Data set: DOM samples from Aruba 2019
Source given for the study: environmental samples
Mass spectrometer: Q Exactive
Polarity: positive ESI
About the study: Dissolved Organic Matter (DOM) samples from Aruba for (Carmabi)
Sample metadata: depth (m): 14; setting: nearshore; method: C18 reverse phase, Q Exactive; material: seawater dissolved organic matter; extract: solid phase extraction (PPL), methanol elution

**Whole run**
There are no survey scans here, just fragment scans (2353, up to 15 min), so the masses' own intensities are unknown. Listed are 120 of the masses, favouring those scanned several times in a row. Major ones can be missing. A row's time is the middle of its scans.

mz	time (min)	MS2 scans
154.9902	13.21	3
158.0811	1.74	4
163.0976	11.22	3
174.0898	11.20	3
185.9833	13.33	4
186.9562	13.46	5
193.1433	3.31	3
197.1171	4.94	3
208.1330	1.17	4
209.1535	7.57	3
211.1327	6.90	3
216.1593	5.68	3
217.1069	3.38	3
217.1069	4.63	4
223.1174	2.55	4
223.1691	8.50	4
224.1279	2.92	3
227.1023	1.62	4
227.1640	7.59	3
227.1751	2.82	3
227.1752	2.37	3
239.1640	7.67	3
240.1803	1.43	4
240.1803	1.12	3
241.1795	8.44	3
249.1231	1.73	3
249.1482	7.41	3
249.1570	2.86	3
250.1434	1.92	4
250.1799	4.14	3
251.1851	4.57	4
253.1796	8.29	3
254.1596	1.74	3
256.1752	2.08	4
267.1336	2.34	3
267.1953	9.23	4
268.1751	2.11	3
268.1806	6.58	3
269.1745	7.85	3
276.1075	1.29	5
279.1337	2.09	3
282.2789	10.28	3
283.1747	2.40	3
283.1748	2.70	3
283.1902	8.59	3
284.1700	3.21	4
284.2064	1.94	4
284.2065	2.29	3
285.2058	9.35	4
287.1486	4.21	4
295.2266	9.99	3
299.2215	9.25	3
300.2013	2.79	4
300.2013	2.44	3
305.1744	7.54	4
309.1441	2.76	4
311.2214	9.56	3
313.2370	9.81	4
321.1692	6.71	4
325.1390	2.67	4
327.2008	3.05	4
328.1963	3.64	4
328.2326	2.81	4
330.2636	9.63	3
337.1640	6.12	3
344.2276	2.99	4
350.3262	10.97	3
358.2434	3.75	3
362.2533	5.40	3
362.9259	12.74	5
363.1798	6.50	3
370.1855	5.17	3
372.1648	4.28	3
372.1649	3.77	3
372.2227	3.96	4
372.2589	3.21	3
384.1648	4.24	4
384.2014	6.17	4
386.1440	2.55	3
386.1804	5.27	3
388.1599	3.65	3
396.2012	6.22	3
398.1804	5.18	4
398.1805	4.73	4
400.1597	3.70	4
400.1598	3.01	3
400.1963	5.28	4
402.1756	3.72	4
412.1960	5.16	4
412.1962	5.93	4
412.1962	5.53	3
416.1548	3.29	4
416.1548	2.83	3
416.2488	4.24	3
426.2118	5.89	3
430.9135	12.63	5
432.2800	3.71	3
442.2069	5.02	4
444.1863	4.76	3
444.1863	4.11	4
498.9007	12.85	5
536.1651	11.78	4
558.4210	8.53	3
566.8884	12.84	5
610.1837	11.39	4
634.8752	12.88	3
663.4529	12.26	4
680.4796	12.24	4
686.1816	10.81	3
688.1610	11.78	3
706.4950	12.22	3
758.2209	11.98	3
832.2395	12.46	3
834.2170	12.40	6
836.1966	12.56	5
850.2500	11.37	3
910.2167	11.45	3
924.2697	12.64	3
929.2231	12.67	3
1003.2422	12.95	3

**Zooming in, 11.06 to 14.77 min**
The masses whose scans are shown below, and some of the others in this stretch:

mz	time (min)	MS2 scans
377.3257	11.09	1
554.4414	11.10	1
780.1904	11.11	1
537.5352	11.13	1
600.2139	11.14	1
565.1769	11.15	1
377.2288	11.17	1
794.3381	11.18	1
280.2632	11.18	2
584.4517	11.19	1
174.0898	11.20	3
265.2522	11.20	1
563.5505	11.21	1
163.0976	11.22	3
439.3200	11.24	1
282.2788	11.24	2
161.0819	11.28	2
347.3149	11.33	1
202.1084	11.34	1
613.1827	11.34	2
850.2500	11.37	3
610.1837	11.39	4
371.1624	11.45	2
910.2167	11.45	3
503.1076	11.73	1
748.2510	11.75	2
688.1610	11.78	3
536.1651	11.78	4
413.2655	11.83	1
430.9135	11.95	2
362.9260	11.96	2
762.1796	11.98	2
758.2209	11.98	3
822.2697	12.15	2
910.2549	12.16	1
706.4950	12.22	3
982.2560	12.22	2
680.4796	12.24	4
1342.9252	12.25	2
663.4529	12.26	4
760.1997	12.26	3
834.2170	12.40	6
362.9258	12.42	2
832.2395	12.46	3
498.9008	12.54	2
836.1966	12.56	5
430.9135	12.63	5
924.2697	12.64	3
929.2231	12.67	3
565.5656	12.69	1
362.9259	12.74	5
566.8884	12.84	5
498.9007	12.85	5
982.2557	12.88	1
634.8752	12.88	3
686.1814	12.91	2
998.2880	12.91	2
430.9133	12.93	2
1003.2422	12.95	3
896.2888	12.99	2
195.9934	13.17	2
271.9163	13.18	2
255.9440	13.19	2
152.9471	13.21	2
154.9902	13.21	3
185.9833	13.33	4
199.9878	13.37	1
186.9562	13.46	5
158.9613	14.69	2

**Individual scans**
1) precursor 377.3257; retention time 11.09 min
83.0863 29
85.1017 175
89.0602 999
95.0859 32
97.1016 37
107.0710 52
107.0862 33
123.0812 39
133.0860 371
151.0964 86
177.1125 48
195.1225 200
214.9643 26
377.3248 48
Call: [M+H]+ of C21H44O5; a weak lead is 2-[2-[2-(2-tridecoxyethoxy)ethoxy]ethoxy]ethanol, CCCCCCCCCCCCCOCCOCCOCCOCCO or something close to it.
Peak formulas, by exact mass: m/z 377.3248 precursor | m/z 195.1225 C8H19O5+ | m/z 151.0964 C6H15O4+ | m/z 107.0710 C4H11O3+ | m/z 85.1017 C6H13+

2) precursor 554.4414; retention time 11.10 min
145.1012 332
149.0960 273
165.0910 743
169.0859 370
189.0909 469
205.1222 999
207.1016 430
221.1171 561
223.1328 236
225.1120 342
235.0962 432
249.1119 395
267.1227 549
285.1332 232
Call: C32H60NO6+ fits the precursor's mass; [M+NH4]+ of C32H56O6. Structure not assigned.
Peak formulas, by exact mass: m/z 285.1332 C14H21O6+ | m/z 267.1227 C14H19O5+ | m/z 249.1119 C14H17O4+ | m/z 235.0962 C13H15O4+ | m/z 225.1120 C12H17O4+ | m/z 223.1328 C13H19O3+ | m/z 221.1171 C13H17O3+ | m/z 207.1016 C12H15O3+ | m/z 205.1222 C13H17O2+ | m/z 189.0909 C12H13O2+ | m/z 169.0859 C9H13O3+ | m/z 165.0910 C10H13O2+ | m/z 149.0960 C10H13O+ | m/z 145.1012 C11H13+

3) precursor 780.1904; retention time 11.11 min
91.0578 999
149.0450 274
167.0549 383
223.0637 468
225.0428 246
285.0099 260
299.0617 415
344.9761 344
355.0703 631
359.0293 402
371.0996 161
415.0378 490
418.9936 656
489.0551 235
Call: Reads as siloxane background ion.

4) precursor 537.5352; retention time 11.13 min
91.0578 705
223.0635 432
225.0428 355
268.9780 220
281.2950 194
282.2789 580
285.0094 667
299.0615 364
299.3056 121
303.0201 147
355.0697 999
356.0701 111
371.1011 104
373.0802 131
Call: Reads as siloxane background ion.

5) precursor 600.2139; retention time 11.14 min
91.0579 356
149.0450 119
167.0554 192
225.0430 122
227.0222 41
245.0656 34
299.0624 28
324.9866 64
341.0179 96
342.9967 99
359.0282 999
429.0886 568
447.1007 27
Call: Reads as siloxane background ion.

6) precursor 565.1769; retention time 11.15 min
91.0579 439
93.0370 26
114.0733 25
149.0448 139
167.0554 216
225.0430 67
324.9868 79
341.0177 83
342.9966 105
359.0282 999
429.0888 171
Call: Reads as siloxane background ion.

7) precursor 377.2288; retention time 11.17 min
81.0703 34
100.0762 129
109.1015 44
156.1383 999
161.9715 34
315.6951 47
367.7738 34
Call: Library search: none. Ranked ion formulas (unconfirmed): C17H33N2O7+, score 0.19. Low-mass fragments fit 156.1383 C9H18NO+, 100.0762 C5H10NO+.

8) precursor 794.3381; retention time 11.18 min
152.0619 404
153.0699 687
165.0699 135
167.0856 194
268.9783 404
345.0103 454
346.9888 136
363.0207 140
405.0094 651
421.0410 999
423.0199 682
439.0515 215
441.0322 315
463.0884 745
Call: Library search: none. No confident formula.

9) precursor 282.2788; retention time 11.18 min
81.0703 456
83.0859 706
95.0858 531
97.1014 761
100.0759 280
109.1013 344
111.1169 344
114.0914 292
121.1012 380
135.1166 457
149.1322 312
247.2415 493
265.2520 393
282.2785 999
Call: Ion formula C18H36NO+; adduct and structure open.
Peak formulas, by exact mass: m/z 282.2785 precursor | m/z 265.2520 C18H33O+ loss of NH3 | m/z 247.2415 C18H31+ loss of H2O + NH3 | m/z 149.1322 C11H17+ | m/z 135.1166 C10H15+ | m/z 121.1012 C9H13+ | m/z 114.0914 C6H12NO+ | m/z 111.1169 C8H15+ | m/z 109.1013 C8H13+ | m/z 100.0759 C5H10NO+ | m/z 97.1014 C7H13+ | m/z 95.0858 C7H11+ | m/z 83.0859 C6H11+ | m/z 81.0703 C6H9+

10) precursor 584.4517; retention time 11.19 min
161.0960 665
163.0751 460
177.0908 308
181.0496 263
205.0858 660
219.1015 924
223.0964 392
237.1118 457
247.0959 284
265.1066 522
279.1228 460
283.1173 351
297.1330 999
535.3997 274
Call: Likely formula C33H58O7 ([M+NH4]+, ion C33H62NO7+).
Peak formulas, by exact mass: m/z 535.3997 C32H55O6+ | m/z 297.1330 C15H21O6+ | m/z 283.1173 C14H19O6+ | m/z 279.1228 C15H19O5+ | m/z 265.1066 C14H17O5+ | m/z 247.0959 C14H15O4+ | m/z 237.1118 C13H17O4+ | m/z 223.0964 C12H15O4+ | m/z 219.1015 C13H15O3+ | m/z 205.0858 C12H13O3+ | m/z 181.0496 C9H9O4+ | m/z 177.0908 C11H13O2+ | m/z 163.0751 C10H11O2+ | m/z 161.0960 C11H13O+

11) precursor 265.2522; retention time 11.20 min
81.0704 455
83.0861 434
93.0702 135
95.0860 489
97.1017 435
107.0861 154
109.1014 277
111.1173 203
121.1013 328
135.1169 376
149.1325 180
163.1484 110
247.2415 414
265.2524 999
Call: Ion formula C18H33O+; adduct and structure open.
Peak formulas, by exact mass: m/z 265.2524 precursor | m/z 247.2415 C18H31+ loss of H2O | m/z 163.1484 C12H19+ | m/z 149.1325 C11H17+ | m/z 135.1169 C10H15+ | m/z 121.1013 C9H13+ | m/z 111.1173 C8H15+ | m/z 109.1014 C8H13+ | m/z 107.0861 C8H11+ | m/z 97.1017 C7H13+ | m/z 95.0860 C7H11+ | m/z 93.0702 C7H9+ | m/z 83.0861 C6H11+ | m/z 81.0704 C6H9+

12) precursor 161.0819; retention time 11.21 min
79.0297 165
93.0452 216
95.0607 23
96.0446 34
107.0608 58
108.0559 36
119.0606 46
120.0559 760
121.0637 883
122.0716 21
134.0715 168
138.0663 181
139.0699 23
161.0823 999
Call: Ion formula C8H9N4+; adduct and structure open.
Peak formulas, by exact mass: m/z 161.0823 precursor | m/z 134.0715 C7H8N3+ loss of HCN | m/z 121.0637 C6H7N3+• | m/z 120.0559 C6H6N3+ loss of C2H3N | m/z 119.0606 C7H7N2+ loss of CH2N2 | m/z 108.0559 C5H6N3+ loss of C3H3N | m/z 107.0608 C6H7N2+ loss of C2H2N2 | m/z 93.0452 C5H5N2+ loss of C3H4N2 | m/z 79.0297 C4H3N2+ loss of C4H6N2

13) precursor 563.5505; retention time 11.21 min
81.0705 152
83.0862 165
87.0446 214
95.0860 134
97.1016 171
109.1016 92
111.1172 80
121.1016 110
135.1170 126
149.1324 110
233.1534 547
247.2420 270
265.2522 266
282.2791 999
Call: Ion formula C36H71N2O2+; adduct and structure open.
Peak formulas, by exact mass: m/z 282.2791 C18H36NO+ | m/z 265.2522 C18H33O+ | m/z 247.2420 C18H31+ | m/z 233.1534 C15H21O2+ | m/z 149.1324 C11H17+ | m/z 135.1170 C10H15+ | m/z 121.1016 C9H13+ | m/z 111.1172 C8H15+ | m/z 109.1016 C8H13+ | m/z 97.1016 C7H13+ | m/z 95.0860 C7H11+ | m/z 87.0446 C4H7O2+ | m/z 83.0862 C6H11+ | m/z 81.0705 C6H9+

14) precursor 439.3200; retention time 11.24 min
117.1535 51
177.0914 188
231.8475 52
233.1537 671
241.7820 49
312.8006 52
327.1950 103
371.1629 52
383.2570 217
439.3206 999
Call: Likely formula C29H42O3 ([M+H]+, ion C29H43O3+).
Peak formulas, by exact mass: m/z 439.3206 precursor | m/z 327.1950 C21H27O3+ | m/z 233.1537 C15H21O2+ | m/z 177.0914 C11H13O2+

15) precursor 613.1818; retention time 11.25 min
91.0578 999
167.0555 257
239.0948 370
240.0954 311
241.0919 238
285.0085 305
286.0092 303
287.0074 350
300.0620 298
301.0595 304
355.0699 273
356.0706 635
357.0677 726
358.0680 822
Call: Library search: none. No confident formula.

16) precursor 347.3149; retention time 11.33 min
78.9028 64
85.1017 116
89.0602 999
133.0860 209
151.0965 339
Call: [M+H]+ of C20H42O4; probably 2-[2-(2-tetradecoxyethoxy)ethoxy]ethanol, CCCCCCCCCCCCCCOCCOCCOCCO or a near isomer.
Peak formulas, by exact mass: m/z 151.0965 C6H15O4+ | m/z 85.1017 C6H13+

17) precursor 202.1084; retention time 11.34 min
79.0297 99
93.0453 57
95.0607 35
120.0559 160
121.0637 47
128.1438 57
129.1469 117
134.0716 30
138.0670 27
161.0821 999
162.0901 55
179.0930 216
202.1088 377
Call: Ion formula C10H12N5+; adduct and structure open.
Peak formulas, by exact mass: m/z 202.1088 precursor | m/z 161.0821 C8H9N4+ loss of C2H3N | m/z 120.0559 C6H6N3+ loss of C4H6N2 | m/z 93.0453 C5H5N2+ | m/z 79.0297 C4H3N2+

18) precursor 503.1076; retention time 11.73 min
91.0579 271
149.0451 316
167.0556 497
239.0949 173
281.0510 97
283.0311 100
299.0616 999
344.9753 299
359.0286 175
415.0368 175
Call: Reads as siloxane background ion.

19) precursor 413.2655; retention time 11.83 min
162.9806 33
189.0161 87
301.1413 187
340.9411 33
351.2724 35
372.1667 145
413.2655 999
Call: [M+Na]+ of C24H38O4; a weak lead is Dioctyl Phthalate, CCCCCCCCOC(=O)c1ccccc1C(=O)OCCCCCCCC or something close to it. Class: Benzene and substituted derivatives.
Peak formulas, by exact mass: m/z 413.2655 precursor | m/z 301.1413 C16H22NaO4+ | m/z 189.0161 C8H6NaO4+

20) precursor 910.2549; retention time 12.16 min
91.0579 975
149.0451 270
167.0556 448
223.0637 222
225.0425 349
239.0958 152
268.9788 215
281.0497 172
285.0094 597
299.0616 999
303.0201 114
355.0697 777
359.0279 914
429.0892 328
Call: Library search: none. No confident formula. Low-mass fragments fit 149.0451 C5H9O5+.

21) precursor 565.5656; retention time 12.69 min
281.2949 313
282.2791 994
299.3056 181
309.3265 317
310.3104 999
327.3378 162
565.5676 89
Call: [M+H]+ of C36H72N2O2; probably N-[2-(hexadecanoylamino)ethyl]octadecanamide, CCCCCCCCCCCCCCCCCC(=O)NCCNC(=O)CCCCCCCCCCCCCCC or a near isomer. Class: Fatty Acyls.
Peak formulas, by exact mass: m/z 565.5676 precursor | m/z 327.3378 C20H43N2O+ | m/z 310.3104 C20H40NO+ | m/z 309.3265 C20H41N2+ | m/z 299.3056 C18H39N2O+ | m/z 282.2791 C18H36NO+ | m/z 281.2949 C18H37N2+

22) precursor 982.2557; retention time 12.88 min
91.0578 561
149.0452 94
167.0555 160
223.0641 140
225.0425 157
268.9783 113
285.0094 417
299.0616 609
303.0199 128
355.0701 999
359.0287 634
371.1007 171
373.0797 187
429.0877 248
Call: Reads as siloxane background ion.

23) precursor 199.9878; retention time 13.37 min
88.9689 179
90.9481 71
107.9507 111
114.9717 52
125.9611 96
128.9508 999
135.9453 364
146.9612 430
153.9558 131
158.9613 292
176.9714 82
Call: Reads as inorganic or metal-containing ion.

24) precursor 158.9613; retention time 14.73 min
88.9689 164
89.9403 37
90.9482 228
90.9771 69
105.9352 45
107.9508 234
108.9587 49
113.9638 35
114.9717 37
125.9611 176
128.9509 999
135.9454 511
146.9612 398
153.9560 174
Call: Reads as salt cluster ion.

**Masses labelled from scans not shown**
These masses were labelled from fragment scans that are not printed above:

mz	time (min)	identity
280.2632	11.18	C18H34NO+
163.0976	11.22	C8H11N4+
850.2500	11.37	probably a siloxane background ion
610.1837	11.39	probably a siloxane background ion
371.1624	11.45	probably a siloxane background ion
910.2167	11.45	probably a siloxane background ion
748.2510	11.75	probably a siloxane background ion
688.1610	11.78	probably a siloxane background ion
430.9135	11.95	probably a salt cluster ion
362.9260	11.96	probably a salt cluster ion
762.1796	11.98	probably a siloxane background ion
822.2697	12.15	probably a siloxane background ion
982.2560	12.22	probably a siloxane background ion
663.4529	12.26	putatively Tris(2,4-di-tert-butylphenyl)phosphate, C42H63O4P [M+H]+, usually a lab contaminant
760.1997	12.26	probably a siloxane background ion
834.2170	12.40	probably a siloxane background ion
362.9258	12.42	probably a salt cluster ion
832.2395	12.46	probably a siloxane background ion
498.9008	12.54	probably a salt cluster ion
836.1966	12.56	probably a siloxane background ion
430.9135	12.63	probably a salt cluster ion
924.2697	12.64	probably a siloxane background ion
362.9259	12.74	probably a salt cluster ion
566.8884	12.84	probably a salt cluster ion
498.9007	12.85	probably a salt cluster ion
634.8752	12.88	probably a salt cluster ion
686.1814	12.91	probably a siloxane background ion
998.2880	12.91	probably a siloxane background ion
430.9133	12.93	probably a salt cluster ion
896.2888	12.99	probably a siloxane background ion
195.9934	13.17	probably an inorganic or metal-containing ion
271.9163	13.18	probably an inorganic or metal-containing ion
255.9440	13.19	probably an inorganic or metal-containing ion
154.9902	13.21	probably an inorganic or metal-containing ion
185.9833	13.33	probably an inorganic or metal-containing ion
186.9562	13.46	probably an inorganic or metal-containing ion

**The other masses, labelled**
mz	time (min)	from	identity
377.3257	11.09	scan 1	tentatively 2-[2-[2-(2-tridecoxyethoxy)ethoxy]ethoxy]ethanol or an isomer, C21H44O5 [M+H]+, usually a lab contaminant
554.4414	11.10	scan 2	probably C32H56O6 [M+NH4]+
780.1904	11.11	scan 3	probably a siloxane background ion
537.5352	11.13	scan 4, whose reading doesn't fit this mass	unknown
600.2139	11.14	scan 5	probably a siloxane background ion
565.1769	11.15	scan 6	probably a siloxane background ion
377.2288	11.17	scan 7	unknown
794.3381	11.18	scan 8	unknown
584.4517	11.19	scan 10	probably C33H58O7 [M+NH4]+
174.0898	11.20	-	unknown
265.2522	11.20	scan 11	C18H33O+
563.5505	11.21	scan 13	C36H71N2O2+
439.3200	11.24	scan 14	probably C29H42O3 [M+H]+
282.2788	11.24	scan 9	C18H36NO+
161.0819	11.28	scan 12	C8H9N4+
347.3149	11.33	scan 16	likely 2-[2-(2-tetradecoxyethoxy)ethoxy]ethanol or an isomer, C20H42O4 [M+H]+, usually a lab contaminant
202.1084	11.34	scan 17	C10H12N5+
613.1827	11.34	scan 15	unknown
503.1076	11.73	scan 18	probably a siloxane background ion
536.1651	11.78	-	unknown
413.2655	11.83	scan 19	tentatively Dioctyl Phthalate or an isomer, C24H38O4 [M+Na]+, usually a lab contaminant
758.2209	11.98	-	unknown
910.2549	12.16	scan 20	unknown
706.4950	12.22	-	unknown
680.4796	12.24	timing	probably [M+NH4]+ of the molecule that gives 663.4529 (putatively Tris(2,4-di-tert-butylphenyl)phosphate), usually a lab contaminant
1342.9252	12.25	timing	probably [2M+NH4]+ of the molecule that gives 663.4529 (putatively Tris(2,4-di-tert-butylphenyl)phosphate), usually a lab contaminant
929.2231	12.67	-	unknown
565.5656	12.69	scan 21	likely N-[2-(hexadecanoylamino)ethyl]octadecanamide or an isomer, C36H72N2O2 [M+H]+, usually a lab contaminant
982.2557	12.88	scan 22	probably a siloxane background ion
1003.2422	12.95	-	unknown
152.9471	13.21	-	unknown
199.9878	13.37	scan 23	probably an inorganic or metal-containing ion
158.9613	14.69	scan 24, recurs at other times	probably a salt cluster ion (perhaps background, or a peak's tail)

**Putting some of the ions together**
- At 12.26 min, 3 masses probably come from one molecule, putatively Tris(2,4-di-tert-butylphenyl)phosphate (C42H63O4P), usually a lab contaminant: 663.4529 [M+H]+, 680.4796 [M+NH4]+ and 1342.9252 [2M+NH4]+.